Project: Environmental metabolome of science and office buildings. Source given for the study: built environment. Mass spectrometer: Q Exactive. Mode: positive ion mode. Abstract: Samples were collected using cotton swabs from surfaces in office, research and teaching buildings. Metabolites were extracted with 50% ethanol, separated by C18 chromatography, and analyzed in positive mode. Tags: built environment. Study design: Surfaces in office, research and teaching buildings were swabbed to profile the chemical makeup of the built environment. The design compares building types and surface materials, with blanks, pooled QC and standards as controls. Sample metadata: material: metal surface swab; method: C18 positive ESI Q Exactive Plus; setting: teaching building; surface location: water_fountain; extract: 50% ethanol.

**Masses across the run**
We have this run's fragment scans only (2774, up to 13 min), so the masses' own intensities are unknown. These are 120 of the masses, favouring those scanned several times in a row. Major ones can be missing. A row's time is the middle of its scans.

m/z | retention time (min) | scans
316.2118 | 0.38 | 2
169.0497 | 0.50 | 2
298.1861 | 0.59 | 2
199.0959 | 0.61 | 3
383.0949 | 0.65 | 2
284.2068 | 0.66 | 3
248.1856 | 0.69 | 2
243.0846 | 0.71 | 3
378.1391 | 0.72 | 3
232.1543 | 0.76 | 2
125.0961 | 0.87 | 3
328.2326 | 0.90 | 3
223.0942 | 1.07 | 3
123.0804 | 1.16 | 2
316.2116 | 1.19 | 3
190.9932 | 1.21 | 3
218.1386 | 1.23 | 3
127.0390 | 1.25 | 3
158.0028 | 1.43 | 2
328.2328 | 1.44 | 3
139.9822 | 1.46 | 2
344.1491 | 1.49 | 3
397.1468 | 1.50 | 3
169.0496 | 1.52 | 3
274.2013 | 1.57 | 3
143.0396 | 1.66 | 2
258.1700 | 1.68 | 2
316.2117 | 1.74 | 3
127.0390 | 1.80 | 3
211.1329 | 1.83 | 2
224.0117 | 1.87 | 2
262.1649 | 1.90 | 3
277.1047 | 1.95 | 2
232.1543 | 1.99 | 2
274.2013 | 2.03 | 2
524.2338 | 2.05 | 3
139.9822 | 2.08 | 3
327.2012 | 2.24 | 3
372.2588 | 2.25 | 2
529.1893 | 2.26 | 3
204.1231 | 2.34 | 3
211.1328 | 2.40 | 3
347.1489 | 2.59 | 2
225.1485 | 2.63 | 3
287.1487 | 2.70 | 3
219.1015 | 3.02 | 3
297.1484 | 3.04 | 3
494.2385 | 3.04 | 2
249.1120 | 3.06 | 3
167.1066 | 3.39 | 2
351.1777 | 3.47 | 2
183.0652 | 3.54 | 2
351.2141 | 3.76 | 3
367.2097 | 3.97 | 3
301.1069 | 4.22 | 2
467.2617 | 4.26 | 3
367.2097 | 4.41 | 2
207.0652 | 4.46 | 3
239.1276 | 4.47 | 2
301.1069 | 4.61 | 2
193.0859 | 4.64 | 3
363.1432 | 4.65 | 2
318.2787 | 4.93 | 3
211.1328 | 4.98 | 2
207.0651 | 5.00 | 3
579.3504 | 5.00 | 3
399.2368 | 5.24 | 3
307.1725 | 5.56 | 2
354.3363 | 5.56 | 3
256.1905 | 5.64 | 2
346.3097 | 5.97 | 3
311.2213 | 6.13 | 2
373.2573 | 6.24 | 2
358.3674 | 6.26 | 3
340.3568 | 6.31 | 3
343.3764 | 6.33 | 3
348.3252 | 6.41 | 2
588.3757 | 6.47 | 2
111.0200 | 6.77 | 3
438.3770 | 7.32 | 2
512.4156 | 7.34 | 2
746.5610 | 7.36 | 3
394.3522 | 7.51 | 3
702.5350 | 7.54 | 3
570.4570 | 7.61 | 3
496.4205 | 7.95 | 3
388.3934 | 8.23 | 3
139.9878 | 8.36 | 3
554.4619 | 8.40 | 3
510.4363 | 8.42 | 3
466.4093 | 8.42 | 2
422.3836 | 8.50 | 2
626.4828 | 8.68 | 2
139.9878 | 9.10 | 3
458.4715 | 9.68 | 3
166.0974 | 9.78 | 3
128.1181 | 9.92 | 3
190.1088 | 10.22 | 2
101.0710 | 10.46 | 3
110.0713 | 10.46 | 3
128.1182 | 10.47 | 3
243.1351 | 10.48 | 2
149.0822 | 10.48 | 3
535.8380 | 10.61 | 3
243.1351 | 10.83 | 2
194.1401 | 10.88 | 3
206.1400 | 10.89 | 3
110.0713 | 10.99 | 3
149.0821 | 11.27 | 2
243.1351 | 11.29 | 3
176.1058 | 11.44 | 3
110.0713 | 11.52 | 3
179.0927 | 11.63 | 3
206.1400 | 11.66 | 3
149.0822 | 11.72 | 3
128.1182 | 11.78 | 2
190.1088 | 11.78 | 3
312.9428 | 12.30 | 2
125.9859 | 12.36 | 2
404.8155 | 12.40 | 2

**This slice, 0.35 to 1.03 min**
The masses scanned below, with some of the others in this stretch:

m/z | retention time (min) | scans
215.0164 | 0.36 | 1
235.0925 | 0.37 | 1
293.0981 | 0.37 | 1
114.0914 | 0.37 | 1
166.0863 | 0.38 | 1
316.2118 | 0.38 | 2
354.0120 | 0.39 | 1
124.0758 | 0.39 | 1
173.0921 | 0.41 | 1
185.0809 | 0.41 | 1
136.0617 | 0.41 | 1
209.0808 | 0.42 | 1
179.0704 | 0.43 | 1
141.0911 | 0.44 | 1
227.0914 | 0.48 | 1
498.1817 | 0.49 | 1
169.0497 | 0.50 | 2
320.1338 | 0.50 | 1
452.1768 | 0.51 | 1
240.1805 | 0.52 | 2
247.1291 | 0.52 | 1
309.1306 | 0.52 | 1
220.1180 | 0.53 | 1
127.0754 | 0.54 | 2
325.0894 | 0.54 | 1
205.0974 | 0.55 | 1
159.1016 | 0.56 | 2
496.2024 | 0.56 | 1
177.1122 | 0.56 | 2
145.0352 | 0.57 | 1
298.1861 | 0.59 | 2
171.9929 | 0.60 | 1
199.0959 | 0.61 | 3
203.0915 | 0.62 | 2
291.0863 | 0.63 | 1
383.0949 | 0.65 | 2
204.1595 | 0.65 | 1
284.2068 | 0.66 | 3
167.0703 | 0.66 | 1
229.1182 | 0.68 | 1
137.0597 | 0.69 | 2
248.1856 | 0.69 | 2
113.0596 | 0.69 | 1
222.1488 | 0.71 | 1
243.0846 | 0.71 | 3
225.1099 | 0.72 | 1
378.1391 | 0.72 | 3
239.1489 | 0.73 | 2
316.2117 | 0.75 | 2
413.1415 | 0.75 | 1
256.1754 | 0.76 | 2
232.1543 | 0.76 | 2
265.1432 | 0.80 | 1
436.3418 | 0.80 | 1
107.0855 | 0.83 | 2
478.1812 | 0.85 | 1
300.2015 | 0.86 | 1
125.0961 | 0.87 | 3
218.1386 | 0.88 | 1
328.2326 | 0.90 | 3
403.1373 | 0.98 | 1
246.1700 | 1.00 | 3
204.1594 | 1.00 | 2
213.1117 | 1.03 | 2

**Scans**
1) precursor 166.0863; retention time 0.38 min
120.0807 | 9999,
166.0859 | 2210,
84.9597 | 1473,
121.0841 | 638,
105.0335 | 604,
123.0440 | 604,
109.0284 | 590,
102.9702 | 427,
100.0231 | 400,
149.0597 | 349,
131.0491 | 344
The ion is C9H12NO2+. Confidence 1.00.
Peak formulas, by exact mass: 166.0859 = precursor; 123.0440 = C7H7O2+ (loss of C2H5N); 120.0807 = C8H10N+ (loss of CH2O2); 109.0284 = C6H5O2+ (loss of C3H7N); 105.0335 = C7H5O+ (loss of C2H7NO)

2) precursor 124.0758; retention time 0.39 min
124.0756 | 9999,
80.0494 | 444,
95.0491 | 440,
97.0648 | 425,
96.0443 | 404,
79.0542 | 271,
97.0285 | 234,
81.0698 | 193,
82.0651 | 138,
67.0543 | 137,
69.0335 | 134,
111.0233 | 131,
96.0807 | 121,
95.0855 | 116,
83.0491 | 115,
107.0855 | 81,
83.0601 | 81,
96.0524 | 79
The ion is C7H10NO+. Confidence 0.97.
Peak formulas, by exact mass: 124.0756 = precursor; 97.0648 = C6H9O+ (loss of HCN); 96.0807 = C6H10N+ (loss of CO); 96.0443 = C5H6NO+ (loss of C2H4); 95.0491 = C6H7O+ (loss of CH3N); 83.0491 = C5H7O+ (loss of C2H3N); 82.0651 = C5H8N+ (loss of C2H2O); 81.0698 = C6H9+ (loss of HNCO); 80.0494 = C5H6N+ (loss of C2H4O); 79.0542 = C6H7+ (loss of CH3NO); 69.0335 = C4H5O+ (loss of C3H5N); 67.0543 = C5H7+ (loss of C2H3NO)

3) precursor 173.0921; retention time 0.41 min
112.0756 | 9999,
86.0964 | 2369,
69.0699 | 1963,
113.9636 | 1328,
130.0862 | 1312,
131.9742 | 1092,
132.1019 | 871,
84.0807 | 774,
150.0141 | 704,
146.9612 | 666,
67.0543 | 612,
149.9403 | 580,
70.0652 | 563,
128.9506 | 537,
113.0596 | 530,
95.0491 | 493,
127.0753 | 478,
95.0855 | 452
The ion is C7H13N2O3+. Confidence 0.99.
Peak formulas, by exact mass: 130.0862 = C6H12NO2+ (loss of HNCO); 113.0596 = C6H9O2+ (loss of CH4N2O); 112.0756 = C6H10NO+ (loss of CH3NO2); 95.0491 = C6H7O+ (loss of CH6N2O2); 86.0964 = C5H12N+ (loss of C2HNO3); 84.0807 = C5H10N+ (loss of C2H3NO3); 70.0652 = C4H8N+; 69.0699 = C5H9+; 67.0543 = C5H7+

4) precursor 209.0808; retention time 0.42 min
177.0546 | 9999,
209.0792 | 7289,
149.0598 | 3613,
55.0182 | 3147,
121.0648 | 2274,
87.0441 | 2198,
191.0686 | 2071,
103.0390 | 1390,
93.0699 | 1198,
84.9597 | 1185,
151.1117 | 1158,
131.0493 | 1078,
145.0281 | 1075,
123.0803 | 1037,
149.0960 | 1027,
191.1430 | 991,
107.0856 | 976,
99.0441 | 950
The ion is C11H13O4+. Confidence 1.00.
Peak formulas, by exact mass: 209.0792 = precursor; 177.0546 = C10H9O3+ (loss of CH4O); 149.0598 = C9H9O2+ (loss of C2H4O2); 145.0281 = C9H5O2+; 131.0493 = C9H7O+ (loss of C2H6O3); 123.0803 = C8H11O+ (loss of C3H2O3); 121.0648 = C8H9O+ (loss of C3H4O3); 107.0856 = C8H11+; 103.0390 = C4H7O3+; 99.0441 = C5H7O2+; 93.0699 = C7H9+; 87.0441 = C4H7O2+; 55.0182 = C3H3O+

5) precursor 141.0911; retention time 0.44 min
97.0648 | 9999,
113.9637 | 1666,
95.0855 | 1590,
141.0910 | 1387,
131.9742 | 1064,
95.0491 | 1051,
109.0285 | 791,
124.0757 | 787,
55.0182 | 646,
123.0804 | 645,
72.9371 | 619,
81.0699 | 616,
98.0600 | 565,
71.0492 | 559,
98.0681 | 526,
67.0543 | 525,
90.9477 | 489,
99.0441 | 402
The ion is C8H13O2+. Possibly formed in the source. Confidence 0.99.
Peak formulas, by exact mass: 141.0910 = precursor; 123.0804 = C8H11O+ (loss of H2O); 99.0441 = C5H7O2+ (loss of C3H6); 97.0648 = C6H9O+ (loss of C2H4O); 95.0855 = C7H11+ (loss of CH2O2); 95.0491 = C6H7O+ (loss of C2H6O); 81.0699 = C6H9+ (loss of C2H4O2); 71.0492 = C4H7O+ (loss of C4H6O); 67.0543 = C5H7+ (loss of C3H6O2); 55.0182 = C3H3O+ (loss of C5H10O)

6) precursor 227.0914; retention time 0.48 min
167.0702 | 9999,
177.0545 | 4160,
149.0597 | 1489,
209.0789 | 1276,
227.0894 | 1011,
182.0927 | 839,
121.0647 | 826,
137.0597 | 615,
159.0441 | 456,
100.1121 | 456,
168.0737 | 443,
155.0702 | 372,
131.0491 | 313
Likely formula C11H14O5 ([M+H]+, ion C11H15O5+). Confidence 0.99.
Peak formulas, by exact mass: 227.0894 = precursor; 177.0545 = C10H9O3+; 167.0702 = C9H11O3+ (loss of C2H4O2); 159.0441 = C10H7O2+; 149.0597 = C9H9O2+ (loss of C2H6O3); 137.0597 = C8H9O2+ (loss of C3H6O3); 121.0647 = C8H9O+

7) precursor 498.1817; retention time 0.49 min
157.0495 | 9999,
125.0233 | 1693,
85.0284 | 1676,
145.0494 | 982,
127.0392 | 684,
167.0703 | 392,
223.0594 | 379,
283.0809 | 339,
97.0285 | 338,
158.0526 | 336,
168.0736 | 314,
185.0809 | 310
Level 3: related to the [M+NH4]+ ion of Orcinol gentiobioside, Cc1cc(O)cc(OC2OC(COC3OC(CO)C(O)C(O)C3O)C(O)C(O)C2O)c1, with +O2 (+31.9898 Da). Likely C19H28O14, observed as [M+NH4]+. Treat the relationship as a lead only.
Peak formulas, by exact mass: 223.0594 = C11H11O5+; 167.0703 = C9H11O3+; 157.0495 = C7H9O4+; 145.0494 = C6H9O4+; 127.0392 = C6H7O3+; 85.0284 = C4H5O2+

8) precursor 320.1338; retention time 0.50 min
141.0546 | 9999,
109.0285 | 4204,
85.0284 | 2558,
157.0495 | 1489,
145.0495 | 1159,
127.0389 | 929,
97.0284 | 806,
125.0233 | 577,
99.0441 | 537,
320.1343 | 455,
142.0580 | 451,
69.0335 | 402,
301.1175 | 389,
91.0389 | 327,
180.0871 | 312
The ion is C13H22NO8+. Confidence 1.00. Likely class: Organooxygen compounds.
Peak formulas, by exact mass: 320.1343 = precursor; 157.0495 = C7H9O4+; 145.0495 = C6H9O4+; 141.0546 = C7H9O3+; 127.0389 = C6H7O3+; 125.0233 = C6H5O3+; 109.0285 = C6H5O2+; 99.0441 = C5H7O2+; 97.0284 = C5H5O2+; 85.0284 = C4H5O2+; 69.0335 = C4H5O+

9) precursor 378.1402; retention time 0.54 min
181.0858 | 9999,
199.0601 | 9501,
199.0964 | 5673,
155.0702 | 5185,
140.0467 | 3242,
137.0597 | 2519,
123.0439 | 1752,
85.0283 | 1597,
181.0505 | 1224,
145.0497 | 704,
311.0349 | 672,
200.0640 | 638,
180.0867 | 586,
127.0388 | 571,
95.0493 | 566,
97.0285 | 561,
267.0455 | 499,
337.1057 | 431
Glucosyringic acid, COc1cc(C(=O)O)cc(OC)c1OC1OC(CO)C(O)C(O)C1O or a close isomer (C15H20O10, [M+NH4]+). Confidence 0.93.
Candidates for C15H20O10 [M+NH4]+, with the chance of each: Glucosyringic acid, COc1cc(C(=O)O)cc(OC)c1OC1OC(CO)C(O)C(O)C1O, p=35%; Benzoic acid + 1O, 2MeO, O-Hex, COc1cc(C(=O)OC2OC(CO)C(O)C(O)C2O)cc(OC)c1O, p=18%; something else, p=47%
Peak formulas, by exact mass: 199.0964 = C10H15O4+; 199.0601 = C9H11O5+; 181.0858 = C10H13O3+; 180.0867 = C6H14NO5+; 155.0702 = C8H11O3+; 145.0497 = C6H9O4+; 140.0467 = C7H8O3+•; 137.0597 = C8H9O2+; 127.0388 = C6H7O3+; 123.0439 = C7H7O2+; 97.0285 = C5H5O2+; 95.0493 = C6H7O+; 85.0283 = C4H5O2+

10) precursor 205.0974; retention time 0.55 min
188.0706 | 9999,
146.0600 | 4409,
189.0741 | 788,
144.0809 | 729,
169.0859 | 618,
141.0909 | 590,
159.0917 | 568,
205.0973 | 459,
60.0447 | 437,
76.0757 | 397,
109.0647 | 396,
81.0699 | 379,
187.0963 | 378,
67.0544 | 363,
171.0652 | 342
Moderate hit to Tryptophan, c1ccc2c(CC(N)C(=O)O)c[nH]c2c1; C11H12N2O2 as [M+H]+. The formula is firmer than the structure. The isomer O=C(O)CNCc1c[nH]c2ccccc12 fits about as well. Class: Organoheterocyclic compounds > Indoles and derivatives.
Peak formulas, by exact mass: 205.0973 = precursor; 188.0706 = C11H10NO2+ (loss of NH3); 159.0917 = C10H11N2+ (loss of CH2O2); 146.0600 = C9H8NO+ (loss of C2H5NO); 144.0809 = C10H10N+ (loss of CH3NO2)

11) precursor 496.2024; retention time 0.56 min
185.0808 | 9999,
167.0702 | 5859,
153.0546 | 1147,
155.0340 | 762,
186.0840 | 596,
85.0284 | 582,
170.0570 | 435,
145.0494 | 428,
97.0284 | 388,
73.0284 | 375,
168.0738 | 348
Formula C20H30O13, ion [M+NH4]+. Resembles 2-[(3,4,5-trihydroxyoxan-2-yl)oxymethyl]-6-(3,4,5-trimethoxyphenoxy)oxane-3,4,5-triol (O(C)c1cc(OC2OC(COC3OCC(O)C(O)C3O)C(O)C(O)C2O)cc(OC)c1OC) but not peak for peak; possibly an isomer.
Peak formulas, by exact mass: 185.0808 = C9H13O4+; 167.0702 = C9H11O3+; 153.0546 = C8H9O3+; 145.0494 = C6H9O4+; 97.0284 = C5H5O2+; 85.0284 = C4H5O2+; 73.0284 = C3H5O2+

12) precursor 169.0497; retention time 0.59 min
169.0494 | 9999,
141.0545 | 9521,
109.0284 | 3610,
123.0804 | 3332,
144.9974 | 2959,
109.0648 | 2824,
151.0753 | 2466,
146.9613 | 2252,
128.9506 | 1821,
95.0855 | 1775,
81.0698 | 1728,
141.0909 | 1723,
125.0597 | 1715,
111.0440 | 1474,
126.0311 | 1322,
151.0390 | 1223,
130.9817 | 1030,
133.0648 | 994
Likely formula C8H8O4 ([M+H]+, ion C8H9O4+). Confidence 0.96.
Candidates for C8H8O4 [M+H]+, with the chance of each: 2,6-Dimethoxyquinone, COC1=CC(=O)C=C(OC)C1=O, p=18%; 2,5-Dimethoxy-1,4-benzoquinone, COC1=CC(=O)C(OC)=CC1=O, p=14%; 4,5-dimethoxycyclohexa-3,5-diene-1,2-dione, COC1=CC(=O)C(=O)C=C1OC, p=5%; 3,5-dimethoxycyclohexa-3,5-diene-1,2-dione, COC1=CC(=O)C(=O)C(OC)=C1, p=4%; something else, p=59%
Peak formulas, by exact mass: 169.0494 = precursor; 151.0390 = C8H7O3+ (loss of H2O); 141.0545 = C7H9O3+ (loss of CO); 126.0311 = C6H6O3+•; 125.0597 = C7H9O2+ (loss of CO2); 111.0440 = C6H7O2+ (loss of C2H2O2); 109.0284 = C6H5O2+ (loss of C2H4O2); 81.0698 = C6H9+ (loss of C2O4)

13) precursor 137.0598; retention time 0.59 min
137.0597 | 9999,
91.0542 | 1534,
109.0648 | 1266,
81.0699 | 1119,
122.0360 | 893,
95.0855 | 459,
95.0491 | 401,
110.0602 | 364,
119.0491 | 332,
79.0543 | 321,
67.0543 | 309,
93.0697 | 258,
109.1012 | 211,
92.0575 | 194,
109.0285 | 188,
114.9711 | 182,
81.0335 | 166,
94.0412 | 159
The ion is C8H9O2+. Confidence 1.00.
Peak formulas, by exact mass: 137.0597 = precursor; 122.0360 = C7H6O2+•; 119.0491 = C8H7O+ (loss of H2O); 109.0648 = C7H9O+ (loss of CO); 109.0285 = C6H5O2+ (loss of C2H4); 95.0491 = C6H7O+ (loss of C2H2O); 94.0412 = C6H6O+•; 93.0697 = C7H9+ (loss of CO2); 91.0542 = C7H7+ (loss of CH2O2); 81.0699 = C6H9+ (loss of C2O2); 81.0335 = C5H5O+ (loss of C3H4O); 79.0543 = C6H7+ (loss of C2H2O2); 67.0543 = C5H7+ (loss of C3H2O2)

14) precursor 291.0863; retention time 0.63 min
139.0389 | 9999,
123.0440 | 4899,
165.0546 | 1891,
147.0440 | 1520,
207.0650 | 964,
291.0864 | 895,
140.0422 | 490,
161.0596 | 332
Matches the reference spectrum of epicatechin. Formula C15H14O6, ion [M+H]+, structure Oc1cc(O)c2c(c1)OC(c1ccc(O)c(O)c1)C(O)C2. Alternative with the same formula: 3`,4,4`,5,7-Pentahydroxyflavan (Oc1cc(O)c2c(c1)OC(c1ccc(O)c(O)c1)CC2O). Class: Phenylpropanoids and polyketides > Flavonoids.
Peak formulas, by exact mass: 291.0864 = precursor; 207.0650 = C11H11O4+ (loss of C4H4O2); 165.0546 = C9H9O3+; 161.0596 = C10H9O2+; 147.0440 = C9H7O2+; 139.0389 = C7H7O3+; 123.0440 = C7H7O2+

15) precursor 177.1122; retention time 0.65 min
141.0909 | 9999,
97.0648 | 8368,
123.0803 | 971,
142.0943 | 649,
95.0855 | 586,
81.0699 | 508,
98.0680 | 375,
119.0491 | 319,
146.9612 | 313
Likely formula C8H16O4 ([M+H]+, ion C8H17O4+). Confidence 0.97.
Candidates for C8H16O4 [M+H]+, with the chance of each: CC(O)C1(O)CCC(O)OC1C (in silico), p=18%; 2,3-Dihydropyrenophorolic acid, CC(O)CCC(O)CCC(=O)O, p=4%; something else, p=78%
Peak formulas, by exact mass: 141.0909 = C8H13O2+ (loss of 2 H2O); 123.0803 = C8H11O+ (loss of 3 H2O); 97.0648 = C6H9O+; 95.0855 = C7H11+; 81.0699 = C6H9+

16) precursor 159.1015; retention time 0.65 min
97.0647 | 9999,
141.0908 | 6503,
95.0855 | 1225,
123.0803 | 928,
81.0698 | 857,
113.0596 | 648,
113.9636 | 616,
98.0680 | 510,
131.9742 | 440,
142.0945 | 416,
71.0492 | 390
Likely formula C8H14O3 ([M+H]+, ion C8H15O3+). Confidence 0.93.
Peak formulas, by exact mass: 141.0908 = C8H13O2+ (loss of H2O); 123.0803 = C8H11O+ (loss of 2 H2O); 113.0596 = C6H9O2+ (loss of C2H6O); 97.0647 = C6H9O+ (loss of C2H6O2); 95.0855 = C7H11+ (loss of CH2O2 + H2O); 81.0698 = C6H9+ (loss of C2H6O3)

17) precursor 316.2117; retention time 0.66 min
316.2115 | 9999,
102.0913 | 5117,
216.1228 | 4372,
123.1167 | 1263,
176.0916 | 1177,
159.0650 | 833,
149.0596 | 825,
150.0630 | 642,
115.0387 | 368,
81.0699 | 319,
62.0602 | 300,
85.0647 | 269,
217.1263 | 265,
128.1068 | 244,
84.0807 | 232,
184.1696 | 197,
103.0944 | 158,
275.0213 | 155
Likely formula C16H29NO5 ([M+H]+, ion C16H30NO5+). Confidence 0.98.
Candidates for C16H29NO5 [M+H]+, with the chance of each: COC(=O)CCC(=O)OCCN1C(C)(C)CC(O)CC1(C)C, p=49%; C=C(CC(=O)OC)OOCCN1C(C)(C)CC(O)CC1(C)C, p=6%; COC(=O)CCC(=O)OCCN1C(C)(C)CCC(O)C1(C)C, p=3%; something else, p=42%
Peak formulas, by exact mass: 316.2115 = precursor; 216.1228 = C10H18NO4+; 176.0916 = C7H14NO4+; 159.0650 = C7H11O4+; 149.0596 = C9H9O2+; 128.1068 = C7H14NO+; 123.1167 = C9H15+; 115.0387 = C5H7O3+; 102.0913 = C5H12NO+; 85.0647 = C5H9O+; 84.0807 = C5H10N+; 81.0699 = C6H9+; 62.0602 = C2H8NO+

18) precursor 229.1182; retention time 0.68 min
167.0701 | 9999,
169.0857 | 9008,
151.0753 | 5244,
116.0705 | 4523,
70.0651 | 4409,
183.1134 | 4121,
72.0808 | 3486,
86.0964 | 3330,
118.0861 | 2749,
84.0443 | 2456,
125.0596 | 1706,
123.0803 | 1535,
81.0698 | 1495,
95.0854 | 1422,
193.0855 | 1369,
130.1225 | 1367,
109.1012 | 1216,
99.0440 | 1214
Likely formula C10H16N2O4 ([M+H]+, ion C10H17N2O4+). Confidence 0.83.
Peak formulas, by exact mass: 183.1134 = C9H15N2O2+ (loss of CH2O2); 169.0857 = C9H13O3+ (loss of CH4N2O); 167.0701 = C9H11O3+ (loss of CH6N2O); 151.0753 = C9H11O2+ (loss of CH6N2O2); 130.1225 = C7H16NO+ (loss of C3HNO3); 125.0596 = C7H9O2+; 123.0803 = C8H11O+; 118.0861 = C5H12NO2+; 116.0705 = C5H10NO2+; 109.1012 = C8H13+; 99.0440 = C5H7O2+; 95.0854 = C7H11+; 86.0964 = C5H12N+; 84.0443 = C4H6NO+; 81.0698 = C6H9+; 72.0808 = C4H10N+; 70.0651 = C4H8N+

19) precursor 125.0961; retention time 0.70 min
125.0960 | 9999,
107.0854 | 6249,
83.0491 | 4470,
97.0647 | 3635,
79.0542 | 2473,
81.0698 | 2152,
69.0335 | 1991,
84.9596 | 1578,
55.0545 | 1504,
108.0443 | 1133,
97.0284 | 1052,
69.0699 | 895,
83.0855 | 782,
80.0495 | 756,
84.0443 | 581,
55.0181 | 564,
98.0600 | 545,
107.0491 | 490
The ion is C8H13O+. Possibly formed in the source. Confidence 1.00.
Peak formulas, by exact mass: 125.0960 = precursor; 107.0854 = C8H11+ (loss of H2O); 97.0647 = C6H9O+ (loss of C2H4); 83.0855 = C6H11+ (loss of C2H2O); 83.0491 = C5H7O+ (loss of C3H6); 81.0698 = C6H9+ (loss of C2H4O); 79.0542 = C6H7+ (loss of C2H6O); 69.0699 = C5H9+ (loss of C3H4O); 69.0335 = C4H5O+ (loss of C4H8); 55.0545 = C4H7+ (loss of C4H6O); 55.0181 = C3H3O+ (loss of C5H10)

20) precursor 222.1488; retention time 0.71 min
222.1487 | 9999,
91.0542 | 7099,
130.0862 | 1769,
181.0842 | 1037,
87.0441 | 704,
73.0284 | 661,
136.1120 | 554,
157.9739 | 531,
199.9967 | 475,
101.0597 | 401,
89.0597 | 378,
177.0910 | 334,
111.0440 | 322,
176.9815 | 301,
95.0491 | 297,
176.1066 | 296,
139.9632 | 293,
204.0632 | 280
The ion is C13H20NO2+. Possibly formed in the source. Confidence 0.99.
Peak formulas, by exact mass: 222.1487 = precursor; 177.0910 = C11H13O2+ (loss of C2H7N); 176.1066 = C11H14NO+ (loss of C2H6O); 136.1120 = C9H14N+ (loss of C4H6O2); 130.0862 = C6H12NO2+ (loss of C7H8); 111.0440 = C6H7O2+; 101.0597 = C5H9O2+; 95.0491 = C6H7O+; 91.0542 = C7H7+; 87.0441 = C4H7O2+; 73.0284 = C3H5O2+

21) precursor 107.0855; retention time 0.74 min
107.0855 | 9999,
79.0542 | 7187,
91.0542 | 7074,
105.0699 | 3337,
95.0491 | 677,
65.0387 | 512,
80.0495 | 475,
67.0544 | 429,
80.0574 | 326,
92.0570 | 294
The ion is C8H11+. Possibly formed in the source. Confidence 1.00.
Peak formulas, by exact mass: 107.0855 = precursor; 91.0542 = C7H7+ (loss of CH4); 79.0542 = C6H7+ (loss of C2H4); 67.0544 = C5H7+ (loss of C3H4); 65.0387 = C5H5+ (loss of C3H6)

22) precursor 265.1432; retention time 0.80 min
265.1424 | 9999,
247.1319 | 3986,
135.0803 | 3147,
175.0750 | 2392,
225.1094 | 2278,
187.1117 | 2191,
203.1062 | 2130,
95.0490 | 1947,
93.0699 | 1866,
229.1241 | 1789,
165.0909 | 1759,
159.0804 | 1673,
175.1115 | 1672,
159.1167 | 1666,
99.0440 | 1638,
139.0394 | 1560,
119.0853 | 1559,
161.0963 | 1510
Likely formula C15H20O4 ([M+H]+, ion C15H21O4+). Confidence 0.82.
Peak formulas, by exact mass: 265.1424 = precursor; 247.1319 = C15H19O3+ (loss of H2O); 203.1062 = C13H15O2+ (loss of C2H6O2); 187.1117 = C13H15O+ (loss of C2H6O3); 175.1115 = C12H15O+ (loss of C3H6O3); 175.0750 = C11H11O2+ (loss of C4H10O2); 165.0909 = C10H13O2+; 161.0963 = C11H13O+; 159.1167 = C12H15+; 159.0804 = C11H11O+; 139.0394 = C7H7O3+; 135.0803 = C9H11O+; 119.0853 = C9H11+; 99.0440 = C5H7O2+; 95.0490 = C6H7O+; 93.0699 = C7H9+

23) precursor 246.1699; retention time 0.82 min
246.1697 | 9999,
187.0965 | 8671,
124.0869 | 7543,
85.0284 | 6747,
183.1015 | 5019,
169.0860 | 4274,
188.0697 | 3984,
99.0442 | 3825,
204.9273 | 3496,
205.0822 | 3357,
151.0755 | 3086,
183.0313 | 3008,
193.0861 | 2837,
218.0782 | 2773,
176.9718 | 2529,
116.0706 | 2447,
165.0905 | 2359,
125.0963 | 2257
The ion is C12H24NO4+. Confidence 0.96.
Peak formulas, by exact mass: 246.1697 = precursor; 187.0965 = C9H15O4+ (loss of C3H9N); 183.1015 = C10H15O3+; 169.0860 = C9H13O3+; 165.0905 = C10H13O2+; 151.0755 = C9H11O2+; 125.0963 = C8H13O+; 116.0706 = C5H10NO2+; 99.0442 = C5H7O2+; 85.0284 = C4H5O2+

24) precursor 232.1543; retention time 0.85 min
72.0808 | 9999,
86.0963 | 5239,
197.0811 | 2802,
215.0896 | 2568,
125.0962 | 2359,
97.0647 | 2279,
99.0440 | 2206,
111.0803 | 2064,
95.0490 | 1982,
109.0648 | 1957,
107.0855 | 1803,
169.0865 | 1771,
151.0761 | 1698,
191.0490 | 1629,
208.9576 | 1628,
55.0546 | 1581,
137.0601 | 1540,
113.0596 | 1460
The ion is C11H22NO4+. Confidence 1.00.
Peak formulas, by exact mass: 169.0865 = C9H13O3+; 151.0761 = C9H11O2+; 137.0601 = C8H9O2+; 125.0962 = C8H13O+; 113.0596 = C6H9O2+; 111.0803 = C7H11O+; 109.0648 = C7H9O+; 107.0855 = C8H11+; 99.0440 = C5H7O2+; 97.0647 = C6H9O+; 95.0490 = C6H7O+; 86.0963 = C5H12N+; 72.0808 = C4H10N+; 55.0546 = C4H7+

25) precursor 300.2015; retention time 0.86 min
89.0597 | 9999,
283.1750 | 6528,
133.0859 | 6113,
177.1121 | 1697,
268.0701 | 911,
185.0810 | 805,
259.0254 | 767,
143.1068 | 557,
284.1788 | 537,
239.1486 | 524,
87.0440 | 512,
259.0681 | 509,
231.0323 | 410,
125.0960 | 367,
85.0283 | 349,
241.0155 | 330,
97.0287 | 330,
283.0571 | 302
Best structure, with high confidence: Hexaethylene glycol, OCCOCCOCCOCCOCCOCCO (C12H26O7, [M+NH4]+). Confidence 0.90. Likely class: Organooxygen compounds.
Candidates for C12H26O7 [M+NH4]+, with the chance of each: Hexaethylene glycol, OCCOCCOCCOCCOCCOCCO, p=90%; something else, p=10%
Peak formulas, by exact mass: 283.1750 = C12H27O7+ (loss of NH3); 239.1486 = C10H23O6+ (*OCCOCCOCCOCCOCCO); 143.1068 = C8H15O2+; 133.0859 = C6H13O3+ (*CCOCCOCCO); 89.0597 = C4H9O2+ (*CCOCCO); 87.0440 = C4H7O2+

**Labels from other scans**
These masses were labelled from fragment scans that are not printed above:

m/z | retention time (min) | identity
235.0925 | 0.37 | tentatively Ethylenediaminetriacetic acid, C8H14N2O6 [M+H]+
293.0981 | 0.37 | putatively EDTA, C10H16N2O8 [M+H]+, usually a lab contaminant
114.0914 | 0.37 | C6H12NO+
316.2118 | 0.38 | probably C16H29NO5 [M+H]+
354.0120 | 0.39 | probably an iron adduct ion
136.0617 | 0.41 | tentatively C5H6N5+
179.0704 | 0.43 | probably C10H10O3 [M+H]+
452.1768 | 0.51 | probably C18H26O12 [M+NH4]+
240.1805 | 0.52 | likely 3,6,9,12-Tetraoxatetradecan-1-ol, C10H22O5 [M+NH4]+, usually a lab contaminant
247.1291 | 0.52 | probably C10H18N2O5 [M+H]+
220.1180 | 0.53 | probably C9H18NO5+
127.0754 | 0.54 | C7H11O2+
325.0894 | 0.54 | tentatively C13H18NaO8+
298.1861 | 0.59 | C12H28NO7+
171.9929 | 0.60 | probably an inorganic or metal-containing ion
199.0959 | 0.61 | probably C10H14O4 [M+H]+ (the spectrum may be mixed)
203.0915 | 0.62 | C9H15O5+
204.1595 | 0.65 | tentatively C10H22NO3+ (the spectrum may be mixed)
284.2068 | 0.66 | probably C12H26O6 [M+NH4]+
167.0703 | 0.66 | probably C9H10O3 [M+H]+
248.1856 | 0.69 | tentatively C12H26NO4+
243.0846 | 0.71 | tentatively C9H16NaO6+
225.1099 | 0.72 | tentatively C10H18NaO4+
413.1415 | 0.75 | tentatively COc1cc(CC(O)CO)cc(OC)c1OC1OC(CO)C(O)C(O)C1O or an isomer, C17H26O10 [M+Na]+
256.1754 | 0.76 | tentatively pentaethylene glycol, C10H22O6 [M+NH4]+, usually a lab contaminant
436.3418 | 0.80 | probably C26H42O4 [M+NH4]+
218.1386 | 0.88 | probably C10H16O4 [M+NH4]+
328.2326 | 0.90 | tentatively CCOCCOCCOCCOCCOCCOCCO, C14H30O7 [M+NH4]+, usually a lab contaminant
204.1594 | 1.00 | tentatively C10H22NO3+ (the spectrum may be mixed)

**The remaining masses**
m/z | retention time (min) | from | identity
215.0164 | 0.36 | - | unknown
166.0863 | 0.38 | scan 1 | C9H12NO2+
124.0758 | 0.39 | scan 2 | C7H10NO+
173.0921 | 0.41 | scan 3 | C7H13N2O3+
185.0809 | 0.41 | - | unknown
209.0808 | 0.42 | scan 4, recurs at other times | C11H13O4+ (perhaps background, or a peak's tail)
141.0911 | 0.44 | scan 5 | C8H13O2+
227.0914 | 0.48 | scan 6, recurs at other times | probably C11H14O5 [M+H]+ (perhaps background, or a peak's tail)
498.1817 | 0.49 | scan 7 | probably C19H28O14 [M+NH4]+
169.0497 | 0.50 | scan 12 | probably C8H8O4 [M+H]+
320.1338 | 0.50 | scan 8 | C13H22NO8+
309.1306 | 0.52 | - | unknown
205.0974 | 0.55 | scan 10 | tentatively Tryptophan or an isomer, C11H12N2O2 [M+H]+
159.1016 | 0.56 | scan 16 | probably C8H14O3 [M+H]+
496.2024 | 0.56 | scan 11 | tentatively 2-[(3,4,5-trihydroxyoxan-2-yl)oxymethyl]-6-(3,4,5-trimethoxyphenoxy)oxane-3,4,5-triol or an isomer, C20H30O13 [M+NH4]+
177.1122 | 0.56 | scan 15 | probably C8H16O4 [M+H]+
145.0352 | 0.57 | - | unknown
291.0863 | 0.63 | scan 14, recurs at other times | putatively epicatechin or an isomer, C15H14O6 [M+H]+ (perhaps background, or a peak's tail)
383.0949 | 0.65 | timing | probably [M+Na]+ of the molecule that gives 378.1391 (Glucosyringic acid or an isomer)
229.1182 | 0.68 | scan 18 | probably C10H16N2O4 [M+H]+
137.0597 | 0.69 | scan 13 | C8H9O2+
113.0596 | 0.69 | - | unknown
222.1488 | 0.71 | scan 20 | C13H20NO2+
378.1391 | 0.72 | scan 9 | Glucosyringic acid or an isomer, C15H20O10 [M+NH4]+
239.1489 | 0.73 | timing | probably [M+H]+ of the molecule that gives 256.1754 (tentatively pentaethylene glycol), usually a lab contaminant
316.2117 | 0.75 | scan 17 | probably C16H29NO5 [M+H]+
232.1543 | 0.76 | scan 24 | C11H22NO4+
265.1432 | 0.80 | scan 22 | probably C15H20O4 [M+H]+
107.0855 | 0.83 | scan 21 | C8H11+
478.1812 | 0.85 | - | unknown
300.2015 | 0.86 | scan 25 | Hexaethylene glycol, C12H26O7 [M+NH4]+, usually a lab contaminant
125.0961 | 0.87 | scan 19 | C8H13O+
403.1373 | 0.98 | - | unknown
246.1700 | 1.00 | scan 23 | C12H24NO4+
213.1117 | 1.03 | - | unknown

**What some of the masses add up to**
- At 0.72 min, 2 masses probably come from one molecule, Glucosyringic acid or an isomer (C15H20O10): 378.1391 [M+NH4]+ and 383.0949 [M+Na]+.
- At 0.76 min, 2 masses probably come from one molecule, tentatively pentaethylene glycol (C10H22O6), usually a lab contaminant: 256.1754 [M+NH4]+ and 239.1489 [M+H]+.